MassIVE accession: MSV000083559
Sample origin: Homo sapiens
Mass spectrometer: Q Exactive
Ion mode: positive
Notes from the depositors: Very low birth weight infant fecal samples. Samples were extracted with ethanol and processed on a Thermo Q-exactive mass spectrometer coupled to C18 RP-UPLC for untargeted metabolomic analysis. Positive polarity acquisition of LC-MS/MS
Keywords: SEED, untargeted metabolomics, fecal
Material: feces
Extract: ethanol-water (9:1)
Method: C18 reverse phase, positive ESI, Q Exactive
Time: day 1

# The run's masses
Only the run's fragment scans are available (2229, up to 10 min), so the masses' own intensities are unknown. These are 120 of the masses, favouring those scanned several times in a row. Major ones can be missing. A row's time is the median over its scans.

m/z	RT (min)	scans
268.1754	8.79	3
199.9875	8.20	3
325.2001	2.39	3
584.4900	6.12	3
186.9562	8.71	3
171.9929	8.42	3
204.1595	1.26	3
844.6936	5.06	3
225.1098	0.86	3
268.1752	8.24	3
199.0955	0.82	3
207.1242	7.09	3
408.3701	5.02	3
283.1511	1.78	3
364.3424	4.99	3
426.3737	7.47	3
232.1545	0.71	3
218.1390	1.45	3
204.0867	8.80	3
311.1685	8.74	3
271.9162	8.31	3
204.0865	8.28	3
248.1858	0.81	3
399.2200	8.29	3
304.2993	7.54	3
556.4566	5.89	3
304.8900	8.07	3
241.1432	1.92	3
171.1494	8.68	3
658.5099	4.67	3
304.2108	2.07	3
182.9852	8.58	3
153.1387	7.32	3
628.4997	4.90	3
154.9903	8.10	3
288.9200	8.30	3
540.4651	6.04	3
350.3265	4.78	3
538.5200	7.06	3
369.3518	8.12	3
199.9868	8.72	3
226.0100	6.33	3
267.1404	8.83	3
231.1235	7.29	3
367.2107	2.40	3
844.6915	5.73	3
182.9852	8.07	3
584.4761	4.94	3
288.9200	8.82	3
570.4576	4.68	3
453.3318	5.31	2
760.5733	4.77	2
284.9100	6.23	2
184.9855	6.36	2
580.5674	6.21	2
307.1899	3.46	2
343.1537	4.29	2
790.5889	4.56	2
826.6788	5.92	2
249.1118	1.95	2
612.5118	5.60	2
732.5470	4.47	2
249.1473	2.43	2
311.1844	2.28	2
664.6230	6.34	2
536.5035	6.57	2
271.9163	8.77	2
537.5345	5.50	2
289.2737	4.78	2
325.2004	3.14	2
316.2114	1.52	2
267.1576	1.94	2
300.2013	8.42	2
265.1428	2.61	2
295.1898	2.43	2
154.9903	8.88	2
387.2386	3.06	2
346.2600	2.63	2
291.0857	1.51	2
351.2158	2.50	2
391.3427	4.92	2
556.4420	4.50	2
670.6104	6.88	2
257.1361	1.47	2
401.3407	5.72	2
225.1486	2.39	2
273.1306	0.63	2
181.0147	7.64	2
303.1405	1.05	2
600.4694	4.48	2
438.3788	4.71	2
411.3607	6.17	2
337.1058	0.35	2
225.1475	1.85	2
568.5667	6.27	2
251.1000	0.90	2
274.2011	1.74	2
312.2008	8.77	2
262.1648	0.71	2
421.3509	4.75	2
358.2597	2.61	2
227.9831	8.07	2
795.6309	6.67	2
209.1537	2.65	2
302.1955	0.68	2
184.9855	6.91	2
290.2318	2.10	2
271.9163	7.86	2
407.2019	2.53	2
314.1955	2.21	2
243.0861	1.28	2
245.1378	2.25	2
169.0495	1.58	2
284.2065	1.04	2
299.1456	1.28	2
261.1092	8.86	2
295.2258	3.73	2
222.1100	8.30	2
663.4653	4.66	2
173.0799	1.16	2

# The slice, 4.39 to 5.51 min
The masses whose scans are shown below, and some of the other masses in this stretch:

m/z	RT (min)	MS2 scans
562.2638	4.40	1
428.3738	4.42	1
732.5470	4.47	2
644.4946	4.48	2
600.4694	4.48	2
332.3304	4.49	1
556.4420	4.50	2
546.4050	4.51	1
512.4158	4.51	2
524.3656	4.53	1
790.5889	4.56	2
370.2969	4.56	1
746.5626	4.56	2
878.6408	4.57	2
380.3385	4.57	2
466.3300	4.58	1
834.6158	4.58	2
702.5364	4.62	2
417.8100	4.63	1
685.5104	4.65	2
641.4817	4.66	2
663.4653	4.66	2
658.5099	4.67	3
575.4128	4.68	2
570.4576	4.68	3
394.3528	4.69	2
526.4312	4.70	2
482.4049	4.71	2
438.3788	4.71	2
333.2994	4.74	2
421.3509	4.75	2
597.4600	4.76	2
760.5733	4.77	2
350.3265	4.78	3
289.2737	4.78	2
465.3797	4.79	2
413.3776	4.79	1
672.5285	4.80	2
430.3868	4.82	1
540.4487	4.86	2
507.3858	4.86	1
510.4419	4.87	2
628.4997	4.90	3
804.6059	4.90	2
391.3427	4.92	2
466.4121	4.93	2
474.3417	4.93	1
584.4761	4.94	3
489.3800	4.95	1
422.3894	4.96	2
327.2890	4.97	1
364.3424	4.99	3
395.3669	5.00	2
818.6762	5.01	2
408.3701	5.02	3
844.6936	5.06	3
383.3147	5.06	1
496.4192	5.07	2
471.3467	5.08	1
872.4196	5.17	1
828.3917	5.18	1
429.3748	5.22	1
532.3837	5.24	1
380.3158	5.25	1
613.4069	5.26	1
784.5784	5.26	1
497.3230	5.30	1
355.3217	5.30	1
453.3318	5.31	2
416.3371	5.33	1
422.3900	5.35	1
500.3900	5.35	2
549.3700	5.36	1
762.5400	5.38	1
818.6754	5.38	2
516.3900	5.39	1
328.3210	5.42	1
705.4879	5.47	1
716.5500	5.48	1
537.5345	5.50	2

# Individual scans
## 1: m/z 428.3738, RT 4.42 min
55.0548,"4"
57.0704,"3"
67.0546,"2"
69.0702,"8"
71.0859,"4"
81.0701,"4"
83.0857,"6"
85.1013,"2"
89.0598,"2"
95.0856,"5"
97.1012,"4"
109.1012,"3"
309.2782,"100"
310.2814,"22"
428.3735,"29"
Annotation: Composition C25H50NO4+; not identified further. (p = 0.99).
Annotated peaks:
69.0702 C5H9+
81.0701 C6H9+
83.0857 C6H11+
95.0856 C7H11+
97.1012 C7H13+
309.2782 C20H37O2+
428.3735 precursor
Structure candidates for C25H50NO4 [M]+, most likely first:
21% CCCCCCCCC=CCCCCCCCC(=O)OCC[N+](C)(CCO)CCO
4% CCCCCCCCC=CCCCCCCCC(=O)OCC[N+](C)(C)CC(O)CO
75% not listed

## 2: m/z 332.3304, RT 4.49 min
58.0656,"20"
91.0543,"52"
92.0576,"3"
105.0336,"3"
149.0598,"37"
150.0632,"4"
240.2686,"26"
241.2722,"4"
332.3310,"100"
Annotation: Composition C23H42N+; not identified further. (p = 1.00).
Annotated peaks:
58.0656 C3H8N+
91.0543 C7H7+
240.2686 C16H34N+
332.3310 precursor

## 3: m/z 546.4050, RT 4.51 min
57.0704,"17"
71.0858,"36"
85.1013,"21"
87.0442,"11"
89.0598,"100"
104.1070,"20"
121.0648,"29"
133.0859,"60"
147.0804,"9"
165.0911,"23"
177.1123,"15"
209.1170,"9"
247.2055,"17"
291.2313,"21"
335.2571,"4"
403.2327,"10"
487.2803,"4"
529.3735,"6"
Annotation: Composition C29H56NO8+; not identified further. (p = 1.00).
Annotated peaks:
57.0704 C4H9+
71.0858 C5H11+
85.1013 C6H13+
87.0442 C4H7O2+
121.0648 C8H9O+
147.0804 C10H11O+
165.0911 C10H13O2+
209.1170 C12H17O3+
247.2055 C17H27O+
291.2313 C19H31O2+
403.2327 C20H35O8+
529.3735 C29H53O8+

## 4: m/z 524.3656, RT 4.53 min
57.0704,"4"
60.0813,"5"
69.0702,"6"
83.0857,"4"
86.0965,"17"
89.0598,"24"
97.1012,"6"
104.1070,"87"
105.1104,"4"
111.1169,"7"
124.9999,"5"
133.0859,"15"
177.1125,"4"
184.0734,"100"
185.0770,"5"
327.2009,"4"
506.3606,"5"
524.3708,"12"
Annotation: By mass alone: 111.1169 C8H15+, 104.1070 C5H14NO+, 97.1012 C7H13+, 89.0598 C4H9O2+, 86.0965 C5H12N+, 69.0702 C5H9+. Possible markers: 104.1070 (choline), 89.0598 (polyethylene glycol unit).

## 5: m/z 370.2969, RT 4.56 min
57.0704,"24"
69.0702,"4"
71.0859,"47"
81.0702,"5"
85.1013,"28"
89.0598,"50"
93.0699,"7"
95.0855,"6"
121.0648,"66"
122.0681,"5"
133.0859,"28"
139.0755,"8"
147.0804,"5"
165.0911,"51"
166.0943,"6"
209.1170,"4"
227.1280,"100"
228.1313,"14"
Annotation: Ion C21H40NO4+, likely [M+NH4]+ of C21H36O4; structure open. A better scan would help confirm this. (p = 0.71).
Annotated peaks:
57.0704 C4H9+
71.0859 C5H11+
81.0702 C6H9+
85.1013 C6H13+
93.0699 C7H9+
95.0855 C7H11+
121.0648 C8H9O+
139.0755 C8H11O2+
147.0804 C10H11O+
165.0911 C10H13O2+
227.1280 C12H19O4+

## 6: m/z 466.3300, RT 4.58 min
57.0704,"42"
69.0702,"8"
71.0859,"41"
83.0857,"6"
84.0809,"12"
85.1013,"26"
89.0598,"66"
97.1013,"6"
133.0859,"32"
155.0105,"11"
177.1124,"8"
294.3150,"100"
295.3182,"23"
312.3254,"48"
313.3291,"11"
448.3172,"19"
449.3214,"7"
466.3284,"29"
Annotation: Ion C23H49NO6P+, likely [M+H]+ of C23H48NO6P; structure open. (p = 0.94).
Annotated peaks:
57.0704 C4H9+
69.0702 C5H9+
71.0859 C5H11+
83.0857 C6H11+
84.0809 C5H10N+
85.1013 C6H13+
97.1013 C7H13+
155.0105 C3H8O5P+
294.3150 C20H40N+
312.3254 C20H42NO+
448.3172 C23H47NO5P+
466.3284 precursor

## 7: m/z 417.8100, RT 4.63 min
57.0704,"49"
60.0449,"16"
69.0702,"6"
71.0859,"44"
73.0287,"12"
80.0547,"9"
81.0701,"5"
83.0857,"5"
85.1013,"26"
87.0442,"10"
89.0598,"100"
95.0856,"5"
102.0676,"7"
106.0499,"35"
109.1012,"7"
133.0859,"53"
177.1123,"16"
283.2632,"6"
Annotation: By mass alone: 109.1012 C8H13+, 106.0499 C3H8NO3+, 89.0598 C4H9O2+, 87.0442 C4H7O2+, 85.1013 C6H13+, 81.0701 C6H9+, 73.0287 C3H5O2+, 71.0859 C5H11+, 69.0702 C5H9+, 60.0449 C2H6NO+, 57.0704 C4H9+. Possible markers: 89.0598 (polyethylene glycol unit).

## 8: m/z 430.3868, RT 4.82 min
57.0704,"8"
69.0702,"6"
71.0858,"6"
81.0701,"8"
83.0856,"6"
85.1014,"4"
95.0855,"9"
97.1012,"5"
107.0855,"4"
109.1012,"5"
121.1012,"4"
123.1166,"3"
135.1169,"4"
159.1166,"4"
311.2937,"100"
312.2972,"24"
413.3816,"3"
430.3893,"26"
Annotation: Composition C25H52NO4+; not identified further. (p = 0.93).
Annotated peaks:
57.0704 C4H9+
69.0702 C5H9+
71.0858 C5H11+
81.0701 C6H9+
83.0856 C6H11+
95.0855 C7H11+
97.1012 C7H13+
109.1012 C8H13+
121.1012 C9H13+
311.2937 C20H39O2+
430.3893 precursor
Structure candidates for C25H52NO4 [M]+, most likely first:
36% bis(2-hydroxyethyl)-methyl-(2-octadecanoyloxyethyl)azanium, CCCCCCCCCCCCCCCCCC(=O)OCC[N+](C)(CCO)CCO
64% not listed

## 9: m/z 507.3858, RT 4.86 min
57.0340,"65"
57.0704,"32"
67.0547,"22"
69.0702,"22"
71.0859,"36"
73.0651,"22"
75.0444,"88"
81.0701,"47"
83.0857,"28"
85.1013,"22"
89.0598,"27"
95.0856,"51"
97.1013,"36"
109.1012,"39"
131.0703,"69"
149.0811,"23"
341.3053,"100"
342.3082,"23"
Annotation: [M+H]+ of C27H54O8; a weak lead is CCCCCCCCCCCCCCCCCC(=O)OCC(O)COCC(O)COCC(O)CO or something close to it. (p = 0.51).
Annotated peaks:
57.0340 C3H5O+
57.0704 C4H9+
67.0547 C5H7+
69.0702 C5H9+
71.0859 C5H11+
73.0651 C4H9O+
75.0444 C3H7O2+
81.0701 C6H9+
83.0857 C6H11+
85.1013 C6H13+
95.0856 C7H11+
97.1013 C7H13+
109.1012 C8H13+
131.0703 C6H11O3+
149.0811 C6H13O4+
341.3053 C21H41O3+
Structure candidates for C27H54O8 [M+H]+, most likely first:
27% CCCCCCCCCCCCCCCCCC(=O)OCC(O)COCC(O)COCC(O)CO
13% CC(C)CCCCCCCCCCCCCCC(=O)OCC(O)COCC(O)COCC(O)CO
5% 1,3-bis(2,3-dihydroxypropoxy)propan-2-yl octadecanoate, CCCCCCCCCCCCCCCCCC(=O)OC(COCC(O)CO)COCC(O)CO
55% not listed

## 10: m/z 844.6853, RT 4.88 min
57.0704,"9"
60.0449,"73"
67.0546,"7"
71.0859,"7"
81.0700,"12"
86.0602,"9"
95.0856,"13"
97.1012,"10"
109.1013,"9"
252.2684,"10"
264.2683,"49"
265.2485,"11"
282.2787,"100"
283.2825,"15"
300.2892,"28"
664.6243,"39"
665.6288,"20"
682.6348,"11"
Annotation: Ion C48H94NO10+, likely [M+H]+ of C48H93NO10; structure open. (p = 0.95).
Annotated peaks:
57.0704 C4H9+
60.0449 C2H6NO+
67.0546 C5H7+
71.0859 C5H11+
81.0700 C6H9+
86.0602 C4H8NO+
95.0856 C7H11+
97.1012 C7H13+
109.1013 C8H13+
252.2684 C17H34N+
264.2683 C18H34N+
282.2787 C18H36NO+
300.2892 C18H38NO2+
664.6243 C42H82NO4+
682.6348 C42H84NO5+

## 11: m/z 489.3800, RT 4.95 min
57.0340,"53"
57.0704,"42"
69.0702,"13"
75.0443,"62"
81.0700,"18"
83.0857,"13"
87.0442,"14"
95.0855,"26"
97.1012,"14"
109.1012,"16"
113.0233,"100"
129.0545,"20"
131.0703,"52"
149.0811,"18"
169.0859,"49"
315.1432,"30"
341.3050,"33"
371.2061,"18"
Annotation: Ion C27H53O7+, likely [M+H]+ of C27H52O7; structure open. (p = 0.80).
Annotated peaks:
57.0340 C3H5O+
57.0704 C4H9+
69.0702 C5H9+
75.0443 C3H7O2+
81.0700 C6H9+
83.0857 C6H11+
87.0442 C4H7O2+
95.0855 C7H11+
97.1012 C7H13+
109.1012 C8H13+
113.0233 C5H5O3+
129.0545 C6H9O3+
131.0703 C6H11O3+
149.0811 C6H13O4+
169.0859 C9H13O3+
341.3050 C21H41O3+

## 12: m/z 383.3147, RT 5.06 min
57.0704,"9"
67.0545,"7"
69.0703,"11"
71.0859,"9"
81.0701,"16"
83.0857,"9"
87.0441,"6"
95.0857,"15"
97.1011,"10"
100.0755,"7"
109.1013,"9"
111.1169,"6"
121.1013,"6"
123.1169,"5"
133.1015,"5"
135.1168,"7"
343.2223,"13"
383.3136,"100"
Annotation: Composition C23H43O4+; not identified further. (p = 1.00).
Annotated peaks:
57.0704 C4H9+
67.0545 C5H7+
69.0703 C5H9+
71.0859 C5H11+
81.0701 C6H9+
83.0857 C6H11+
87.0441 C4H7O2+
95.0857 C7H11+
97.1011 C7H13+
109.1013 C8H13+
111.1169 C8H15+
121.1013 C9H13+
123.1169 C9H15+
133.1015 C10H13+
135.1168 C10H15+
383.3136 precursor

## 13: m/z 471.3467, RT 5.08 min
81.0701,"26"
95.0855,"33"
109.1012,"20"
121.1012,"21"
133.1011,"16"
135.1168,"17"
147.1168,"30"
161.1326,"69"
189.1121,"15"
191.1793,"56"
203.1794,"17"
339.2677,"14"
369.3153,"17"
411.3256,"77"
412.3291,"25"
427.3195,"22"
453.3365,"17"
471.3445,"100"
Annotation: Composition C30H47O4+; not identified further. (p = 0.98).
Annotated peaks:
81.0701 C6H9+
95.0855 C7H11+
109.1012 C8H13+
121.1012 C9H13+
133.1011 C10H13+
135.1168 C10H15+
147.1168 C11H15+
161.1326 C12H17+
189.1121 C9H17O4+
191.1793 C14H23+
203.1794 C15H23+
339.2677 C24H35O+
369.3153 C26H41O+
411.3256 C28H43O2+
427.3195 C28H43O3+
453.3365 C30H45O3+
471.3445 precursor

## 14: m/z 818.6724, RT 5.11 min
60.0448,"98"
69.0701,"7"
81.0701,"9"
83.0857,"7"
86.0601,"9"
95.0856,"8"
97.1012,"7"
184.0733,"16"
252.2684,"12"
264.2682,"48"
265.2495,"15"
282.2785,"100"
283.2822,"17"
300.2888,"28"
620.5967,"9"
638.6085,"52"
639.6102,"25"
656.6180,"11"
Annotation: Ion C46H92NO10+, likely [M+H]+ of C46H91NO10; structure open. (p = 0.99).
Annotated peaks:
60.0448 C2H6NO+
69.0701 C5H9+
81.0701 C6H9+
83.0857 C6H11+
86.0601 C4H8NO+
95.0856 C7H11+
97.1012 C7H13+
252.2684 C17H34N+
264.2682 C18H34N+
282.2785 C18H36NO+
300.2888 C18H38NO2+
620.5967 C40H78NO3+
638.6085 C40H80NO4+
656.6180 C40H82NO5+

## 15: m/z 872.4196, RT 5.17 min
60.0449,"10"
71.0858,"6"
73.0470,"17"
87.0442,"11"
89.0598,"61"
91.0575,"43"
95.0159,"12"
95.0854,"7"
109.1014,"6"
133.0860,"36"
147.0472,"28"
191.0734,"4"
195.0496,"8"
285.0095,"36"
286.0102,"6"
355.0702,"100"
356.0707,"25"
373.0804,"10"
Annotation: Reads as siloxane background ion. (p = 0.95)

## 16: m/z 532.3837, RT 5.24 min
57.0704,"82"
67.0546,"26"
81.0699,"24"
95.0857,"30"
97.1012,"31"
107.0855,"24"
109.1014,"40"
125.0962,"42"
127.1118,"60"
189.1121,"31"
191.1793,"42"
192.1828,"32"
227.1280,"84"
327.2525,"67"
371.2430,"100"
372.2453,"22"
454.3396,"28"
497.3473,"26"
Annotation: Composition C28H54NO8+; not identified further. (p = 0.98). Likely class: Glycerolipids.
Annotated peaks:
57.0704 C4H9+
67.0546 C5H7+
81.0699 C6H9+
95.0857 C7H11+
97.1012 C7H13+
107.0855 C8H11+
109.1014 C8H13+
125.0962 C8H13O+
127.1118 C8H15O+
189.1121 C9H17O4+
191.1793 C14H23+
227.1280 C12H19O4+
327.2525 C19H35O4+
371.2430 C20H35O6+
454.3396 C22H48NO8+
497.3473 C28H49O7+

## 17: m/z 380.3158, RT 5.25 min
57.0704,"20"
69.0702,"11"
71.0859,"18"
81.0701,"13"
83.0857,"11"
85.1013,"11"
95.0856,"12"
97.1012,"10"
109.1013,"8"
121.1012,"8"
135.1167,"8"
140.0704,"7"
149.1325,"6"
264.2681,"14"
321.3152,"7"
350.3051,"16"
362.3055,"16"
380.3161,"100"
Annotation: Composition C23H42NO3+; not identified further. (p = 0.99).
Annotated peaks:
57.0704 C4H9+
69.0702 C5H9+
71.0859 C5H11+
81.0701 C6H9+
83.0857 C6H11+
85.1013 C6H13+
95.0856 C7H11+
97.1012 C7H13+
109.1013 C8H13+
121.1012 C9H13+
135.1167 C10H15+
140.0704 C7H10NO2+
149.1325 C11H17+
264.2681 C18H34N+
321.3152 C22H41O+
350.3051 C22H40NO2+
362.3055 C23H40NO2+
380.3161 precursor

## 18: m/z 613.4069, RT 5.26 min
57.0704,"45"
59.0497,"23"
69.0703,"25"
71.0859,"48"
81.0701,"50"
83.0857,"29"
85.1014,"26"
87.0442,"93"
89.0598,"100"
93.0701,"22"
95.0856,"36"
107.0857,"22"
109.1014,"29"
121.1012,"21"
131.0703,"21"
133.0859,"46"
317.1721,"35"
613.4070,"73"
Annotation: Ion C35H58NaO7+, likely [M+Na]+ of C35H58O7; structure open. This ion alone may not settle the call. (p = 0.76).
Annotated peaks:
57.0704 C4H9+
59.0497 C3H7O+
69.0703 C5H9+
71.0859 C5H11+
81.0701 C6H9+
83.0857 C6H11+
85.1014 C6H13+
87.0442 C4H7O2+
93.0701 C7H9+
95.0856 C7H11+
107.0857 C8H11+
109.1014 C8H13+
121.1012 C9H13+
131.0703 C6H11O3+
317.1721 C17H26NaO4+
613.4070 precursor

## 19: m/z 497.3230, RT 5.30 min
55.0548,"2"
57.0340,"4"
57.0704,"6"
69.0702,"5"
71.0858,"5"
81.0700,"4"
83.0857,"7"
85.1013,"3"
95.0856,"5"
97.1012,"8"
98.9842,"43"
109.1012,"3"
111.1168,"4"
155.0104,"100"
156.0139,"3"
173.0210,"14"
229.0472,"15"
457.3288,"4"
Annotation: Lipid LPG O-18:1 (C24H49O8P, [M+H]+); chains and positions are not fixed. (p = 0.95).
Annotated peaks:
57.0340 C3H5O+
57.0704 C4H9+
69.0702 C5H9+
71.0858 C5H11+
81.0700 C6H9+
83.0857 C6H11+
95.0856 C7H11+
97.1012 C7H13+
98.9842 H4O4P+
111.1168 C8H15+
155.0104 C3H8O5P+
173.0210 C3H10O6P+
229.0472 C6H14O7P+

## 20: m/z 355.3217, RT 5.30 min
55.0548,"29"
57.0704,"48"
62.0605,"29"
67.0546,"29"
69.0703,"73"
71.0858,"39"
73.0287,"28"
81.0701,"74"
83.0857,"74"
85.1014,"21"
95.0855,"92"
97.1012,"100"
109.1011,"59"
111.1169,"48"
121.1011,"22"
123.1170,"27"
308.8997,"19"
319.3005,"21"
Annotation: Ion C22H43O3+, likely [M+H]+ of C22H42O3; structure open. (p = 0.88).
Annotated peaks:
55.0548 C4H7+
57.0704 C4H9+
67.0546 C5H7+
69.0703 C5H9+
71.0858 C5H11+
73.0287 C3H5O2+
81.0701 C6H9+
83.0857 C6H11+
85.1014 C6H13+
95.0855 C7H11+
97.1012 C7H13+
109.1011 C8H13+
111.1169 C8H15+
121.1011 C9H13+
123.1170 C9H15+
319.3005 C22H39O+

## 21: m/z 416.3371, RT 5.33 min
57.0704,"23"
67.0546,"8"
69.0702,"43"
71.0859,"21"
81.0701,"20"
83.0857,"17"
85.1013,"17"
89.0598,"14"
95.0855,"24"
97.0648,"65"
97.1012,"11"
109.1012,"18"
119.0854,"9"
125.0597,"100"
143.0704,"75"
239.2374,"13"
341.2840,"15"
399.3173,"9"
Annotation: Ion C23H46NO5+, likely [M+NH4]+ of C23H42O5; structure open. (p = 0.98).
Annotated peaks:
57.0704 C4H9+
67.0546 C5H7+
69.0702 C5H9+
71.0859 C5H11+
81.0701 C6H9+
83.0857 C6H11+
85.1013 C6H13+
95.0855 C7H11+
97.0648 C6H9O+
97.1012 C7H13+
109.1012 C8H13+
119.0854 C9H11+
125.0597 C7H9O2+
143.0704 C7H11O3+
239.2374 C16H31O+

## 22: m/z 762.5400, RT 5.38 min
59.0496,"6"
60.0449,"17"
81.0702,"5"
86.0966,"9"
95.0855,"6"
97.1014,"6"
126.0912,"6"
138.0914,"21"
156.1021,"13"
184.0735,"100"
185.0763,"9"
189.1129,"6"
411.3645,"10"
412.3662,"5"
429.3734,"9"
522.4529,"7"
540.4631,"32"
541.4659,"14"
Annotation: Best ion formula, uncertain: C42H78NNaO7P+. This ion alone may not settle the call. (p = 0.63).
Annotated peaks:
59.0496 C3H7O+
60.0449 C2H6NO+
81.0702 C6H9+
86.0966 C5H12N+
95.0855 C7H11+
97.1014 C7H13+
126.0912 C7H12NO+
138.0914 C8H12NO+
156.1021 C8H14NO2+
189.1129 C9H17O4+
411.3645 C29H47O+

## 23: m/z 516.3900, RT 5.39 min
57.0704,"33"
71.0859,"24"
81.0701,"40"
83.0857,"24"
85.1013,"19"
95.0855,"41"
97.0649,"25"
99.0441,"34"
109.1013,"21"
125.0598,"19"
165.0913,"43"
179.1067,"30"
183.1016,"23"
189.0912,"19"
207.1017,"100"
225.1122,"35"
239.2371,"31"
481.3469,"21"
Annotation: Ion C28H54NO7+, likely [M+NH4]+ of C28H50O7; structure open. (p = 0.96).
Annotated peaks:
57.0704 C4H9+
71.0859 C5H11+
81.0701 C6H9+
83.0857 C6H11+
85.1013 C6H13+
95.0855 C7H11+
97.0649 C6H9O+
99.0441 C5H7O2+
109.1013 C8H13+
125.0598 C7H9O2+
165.0913 C10H13O2+
179.1067 C11H15O2+
183.1016 C10H15O3+
189.0912 C12H13O2+
207.1017 C12H15O3+
225.1122 C12H17O4+
239.2371 C16H31O+

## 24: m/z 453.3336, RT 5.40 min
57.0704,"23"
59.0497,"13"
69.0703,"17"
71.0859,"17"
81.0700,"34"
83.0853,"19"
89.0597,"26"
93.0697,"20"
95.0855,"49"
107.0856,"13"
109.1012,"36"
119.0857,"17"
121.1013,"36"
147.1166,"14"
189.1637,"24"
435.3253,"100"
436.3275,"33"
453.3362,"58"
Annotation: Composition C30H45O3+; not identified further. (p = 1.00).
Annotated peaks:
57.0704 C4H9+
59.0497 C3H7O+
69.0703 C5H9+
71.0859 C5H11+
81.0700 C6H9+
83.0853 C6H11+
93.0697 C7H9+
95.0855 C7H11+
107.0856 C8H11+
109.1012 C8H13+
119.0857 C9H11+
121.1013 C9H13+
147.1166 C11H15+
189.1637 C14H21+
435.3253 C30H43O2+
453.3362 precursor

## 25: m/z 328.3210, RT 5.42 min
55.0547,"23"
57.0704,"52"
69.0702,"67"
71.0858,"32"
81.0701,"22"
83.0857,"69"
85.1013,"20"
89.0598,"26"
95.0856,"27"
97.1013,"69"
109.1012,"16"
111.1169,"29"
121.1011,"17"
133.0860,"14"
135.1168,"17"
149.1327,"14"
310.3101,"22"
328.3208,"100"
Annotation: Composition C20H42NO2+; not identified further. (p = 1.00).
Annotated peaks:
55.0547 C4H7+
57.0704 C4H9+
69.0702 C5H9+
71.0858 C5H11+
81.0701 C6H9+
83.0857 C6H11+
85.1013 C6H13+
95.0856 C7H11+
97.1013 C7H13+
109.1012 C8H13+
111.1169 C8H15+
121.1011 C9H13+
135.1168 C10H15+
149.1327 C11H17+
310.3101 C20H40NO+
328.3208 precursor

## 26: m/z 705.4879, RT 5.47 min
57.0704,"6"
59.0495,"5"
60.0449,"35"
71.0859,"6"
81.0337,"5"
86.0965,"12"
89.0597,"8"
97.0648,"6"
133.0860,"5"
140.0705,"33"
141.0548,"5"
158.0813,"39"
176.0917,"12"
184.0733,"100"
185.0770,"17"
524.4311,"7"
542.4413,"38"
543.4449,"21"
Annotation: By mass alone: 89.0597 C4H9O2+, 86.0965 C5H12N+, 71.0859 C5H11+, 60.0449 C2H6NO+, 57.0704 C4H9+.

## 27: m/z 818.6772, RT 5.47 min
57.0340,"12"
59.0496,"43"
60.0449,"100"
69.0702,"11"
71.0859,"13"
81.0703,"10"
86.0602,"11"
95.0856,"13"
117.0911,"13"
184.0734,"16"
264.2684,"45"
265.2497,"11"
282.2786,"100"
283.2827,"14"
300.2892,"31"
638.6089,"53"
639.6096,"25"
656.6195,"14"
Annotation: Ion C46H92NO10+, likely [M+H]+ of C46H91NO10; structure open. (p = 0.98). Likely class: Sphingolipids.
Annotated peaks:
57.0340 C3H5O+
59.0496 C3H7O+
60.0449 C2H6NO+
69.0702 C5H9+
71.0859 C5H11+
81.0703 C6H9+
86.0602 C4H8NO+
95.0856 C7H11+
117.0911 C6H13O2+
264.2684 C18H34N+
282.2786 C18H36NO+
300.2892 C18H38NO2+
638.6089 C40H80NO4+
656.6195 C40H82NO5+

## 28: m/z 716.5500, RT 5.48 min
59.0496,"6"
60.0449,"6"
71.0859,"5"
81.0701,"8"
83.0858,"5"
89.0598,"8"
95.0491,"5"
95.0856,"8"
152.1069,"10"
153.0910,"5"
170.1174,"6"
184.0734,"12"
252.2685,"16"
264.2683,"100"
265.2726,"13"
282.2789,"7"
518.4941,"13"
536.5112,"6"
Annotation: By mass alone: 95.0856 C7H11+, 89.0598 C4H9O2+, 81.0701 C6H9+, 60.0449 C2H6NO+, 59.0496 C3H7O+.

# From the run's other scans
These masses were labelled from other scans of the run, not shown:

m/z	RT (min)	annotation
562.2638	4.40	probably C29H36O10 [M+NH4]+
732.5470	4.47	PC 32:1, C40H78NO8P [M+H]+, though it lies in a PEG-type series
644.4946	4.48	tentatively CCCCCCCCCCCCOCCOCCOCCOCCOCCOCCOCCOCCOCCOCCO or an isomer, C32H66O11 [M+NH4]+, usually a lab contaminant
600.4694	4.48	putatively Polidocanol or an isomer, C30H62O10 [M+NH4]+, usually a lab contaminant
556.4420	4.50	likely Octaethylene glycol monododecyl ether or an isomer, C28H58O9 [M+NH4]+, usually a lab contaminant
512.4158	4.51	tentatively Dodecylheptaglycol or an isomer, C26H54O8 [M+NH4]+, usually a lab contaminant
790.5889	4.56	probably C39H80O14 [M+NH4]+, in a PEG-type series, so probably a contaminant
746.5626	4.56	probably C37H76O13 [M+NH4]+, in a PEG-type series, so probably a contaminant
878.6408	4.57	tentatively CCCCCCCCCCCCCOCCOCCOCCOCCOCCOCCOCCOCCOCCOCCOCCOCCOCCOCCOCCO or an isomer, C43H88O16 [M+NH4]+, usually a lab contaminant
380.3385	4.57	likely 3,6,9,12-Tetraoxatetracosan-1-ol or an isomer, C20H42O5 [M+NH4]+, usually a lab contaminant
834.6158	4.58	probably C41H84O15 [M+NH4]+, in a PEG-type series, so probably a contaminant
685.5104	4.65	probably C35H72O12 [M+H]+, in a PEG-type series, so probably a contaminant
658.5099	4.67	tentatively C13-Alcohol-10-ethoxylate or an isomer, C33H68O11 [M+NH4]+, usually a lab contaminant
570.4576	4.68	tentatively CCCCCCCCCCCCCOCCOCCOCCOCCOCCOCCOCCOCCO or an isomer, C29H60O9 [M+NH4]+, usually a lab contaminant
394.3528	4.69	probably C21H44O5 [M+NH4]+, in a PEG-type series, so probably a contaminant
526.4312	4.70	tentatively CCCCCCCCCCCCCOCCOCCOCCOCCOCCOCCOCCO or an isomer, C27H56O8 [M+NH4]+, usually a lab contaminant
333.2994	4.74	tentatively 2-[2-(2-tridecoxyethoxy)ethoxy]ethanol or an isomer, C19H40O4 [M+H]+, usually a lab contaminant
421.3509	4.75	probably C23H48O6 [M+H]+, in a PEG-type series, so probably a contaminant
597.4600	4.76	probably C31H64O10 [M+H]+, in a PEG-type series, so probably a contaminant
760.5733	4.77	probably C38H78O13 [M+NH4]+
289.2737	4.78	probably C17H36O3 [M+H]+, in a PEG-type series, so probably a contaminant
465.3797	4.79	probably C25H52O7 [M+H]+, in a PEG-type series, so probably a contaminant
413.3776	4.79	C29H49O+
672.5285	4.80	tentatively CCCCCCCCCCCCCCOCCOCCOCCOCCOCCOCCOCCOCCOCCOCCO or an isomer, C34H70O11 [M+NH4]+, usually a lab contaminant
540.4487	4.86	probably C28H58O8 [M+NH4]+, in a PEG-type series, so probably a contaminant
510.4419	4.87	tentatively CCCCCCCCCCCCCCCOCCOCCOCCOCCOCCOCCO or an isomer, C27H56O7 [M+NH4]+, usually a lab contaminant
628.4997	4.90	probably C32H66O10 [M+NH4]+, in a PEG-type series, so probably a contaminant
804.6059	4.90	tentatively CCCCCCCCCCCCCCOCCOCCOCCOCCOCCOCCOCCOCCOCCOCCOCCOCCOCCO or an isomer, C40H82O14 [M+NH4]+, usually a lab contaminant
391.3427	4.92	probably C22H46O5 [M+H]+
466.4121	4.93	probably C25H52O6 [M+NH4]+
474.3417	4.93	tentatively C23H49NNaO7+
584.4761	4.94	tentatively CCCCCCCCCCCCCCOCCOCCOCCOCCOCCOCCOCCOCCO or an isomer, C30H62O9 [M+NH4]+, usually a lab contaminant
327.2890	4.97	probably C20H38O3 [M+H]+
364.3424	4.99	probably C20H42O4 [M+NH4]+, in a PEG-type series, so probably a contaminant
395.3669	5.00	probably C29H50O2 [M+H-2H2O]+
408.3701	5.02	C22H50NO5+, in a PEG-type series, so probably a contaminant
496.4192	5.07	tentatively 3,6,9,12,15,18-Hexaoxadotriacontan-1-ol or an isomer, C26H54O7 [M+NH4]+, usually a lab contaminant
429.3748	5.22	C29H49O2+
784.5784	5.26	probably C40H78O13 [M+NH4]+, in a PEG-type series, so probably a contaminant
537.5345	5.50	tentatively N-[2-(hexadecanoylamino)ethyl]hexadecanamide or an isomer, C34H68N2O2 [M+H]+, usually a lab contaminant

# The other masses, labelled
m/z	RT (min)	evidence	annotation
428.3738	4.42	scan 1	C25H50NO4+
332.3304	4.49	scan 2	C23H42N+
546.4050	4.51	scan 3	C29H56NO8+, in a PEG-type series, so probably a contaminant
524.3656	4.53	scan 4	unassigned
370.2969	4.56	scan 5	probably C21H36O4 [M+NH4]+
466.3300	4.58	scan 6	probably C23H48NO6P [M+H]+
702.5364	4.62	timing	probably [M+NH4]+ of the molecule that gives 685.5104 (C35H72O12), in a PEG-type series, so probably a contaminant
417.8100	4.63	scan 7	unassigned
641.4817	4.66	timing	probably [M+H]+ of the molecule that gives 658.5099 (tentatively C13-Alcohol-10-ethoxylate or an isomer), usually a lab contaminant
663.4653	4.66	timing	probably [M+Na]+ of the molecule that gives 658.5099 (tentatively C13-Alcohol-10-ethoxylate or an isomer), usually a lab contaminant
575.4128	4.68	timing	probably [M+Na]+ of the molecule that gives 570.4576 (tentatively CCCCCCCCCCCCCOCCOCCOCCOCCOCCOCCOCCOCCO or an isomer), usually a lab contaminant
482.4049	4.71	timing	probably [M+NH4]+ of the molecule that gives 465.3797 (C25H52O7), in a PEG-type series, so probably a contaminant
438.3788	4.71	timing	probably [M+NH4]+ of the molecule that gives 421.3509 (C23H48O6), in a PEG-type series, so probably a contaminant
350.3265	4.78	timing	probably [M+NH4]+ of the molecule that gives 333.2994 (tentatively 2-[2-(2-tridecoxyethoxy)ethoxy]ethanol or an isomer), usually a lab contaminant
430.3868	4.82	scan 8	C25H52NO4+
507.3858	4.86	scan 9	tentatively CCCCCCCCCCCCCCCCCC(=O)OCC(O)COCC(O)COCC(O)CO or an isomer, C27H54O8 [M+H]+, usually a lab contaminant
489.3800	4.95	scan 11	probably C27H52O7 [M+H]+
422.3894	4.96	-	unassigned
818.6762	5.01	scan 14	probably C46H91NO10 [M+H]+
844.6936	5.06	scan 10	probably C48H93NO10 [M+H]+
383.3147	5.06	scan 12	C23H43O4+
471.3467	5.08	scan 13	C30H47O4+
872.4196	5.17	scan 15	probably a siloxane background ion, in a PEG-type series, so probably a contaminant
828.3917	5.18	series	likely a PEG-type polymer or detergent, in a series 44.026 Da apart in neutral mass
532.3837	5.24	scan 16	C28H54NO8+
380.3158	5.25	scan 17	C23H42NO3+
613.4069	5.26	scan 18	probably C35H58O7 [M+Na]+
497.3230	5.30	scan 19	LPG O-18:1, C24H49O8P [M+H]+
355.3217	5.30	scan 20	probably C22H42O3 [M+H]+
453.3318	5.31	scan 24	C30H45O3+
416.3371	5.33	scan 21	probably C23H42O5 [M+NH4]+
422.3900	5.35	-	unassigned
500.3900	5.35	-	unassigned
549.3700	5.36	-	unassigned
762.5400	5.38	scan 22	tentatively C42H78NNaO7P+
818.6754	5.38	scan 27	probably C46H91NO10 [M+H]+
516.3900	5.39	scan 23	probably C28H50O7 [M+NH4]+
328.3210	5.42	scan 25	C20H42NO2+
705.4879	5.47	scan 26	unassigned
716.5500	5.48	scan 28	unassigned

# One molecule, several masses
- At 4.65 min, 2 masses probably come from one molecule, C35H72O12, in a PEG-type series, so probably a contaminant: 685.5104 [M+H]+ and 702.5364 [M+NH4]+.
- At 4.67 min, 3 masses probably come from one molecule, tentatively C13-Alcohol-10-ethoxylate or an isomer (C33H68O11), usually a lab contaminant: 658.5099 [M+NH4]+, 641.4817 [M+H]+ and 663.4653 [M+Na]+.
- At 4.68 min, 2 masses probably come from one molecule, tentatively CCCCCCCCCCCCCOCCOCCOCCOCCOCCOCCOCCOCCO or an isomer (C29H60O9), usually a lab contaminant: 570.4576 [M+NH4]+ and 575.4128 [M+Na]+.
- At 4.74 min, 2 masses probably come from one molecule, tentatively 2-[2-(2-tridecoxyethoxy)ethoxy]ethanol or an isomer (C19H40O4), usually a lab contaminant: 333.2994 [M+H]+ and 350.3265 [M+NH4]+.
- At 4.75 min, 2 masses probably come from one molecule, C23H48O6, in a PEG-type series, so probably a contaminant: 421.3509 [M+H]+ and 438.3788 [M+NH4]+.
- At 4.79 min, 2 masses probably come from one molecule, C25H52O7, in a PEG-type series, so probably a contaminant: 465.3797 [M+H]+ and 482.4049 [M+NH4]+.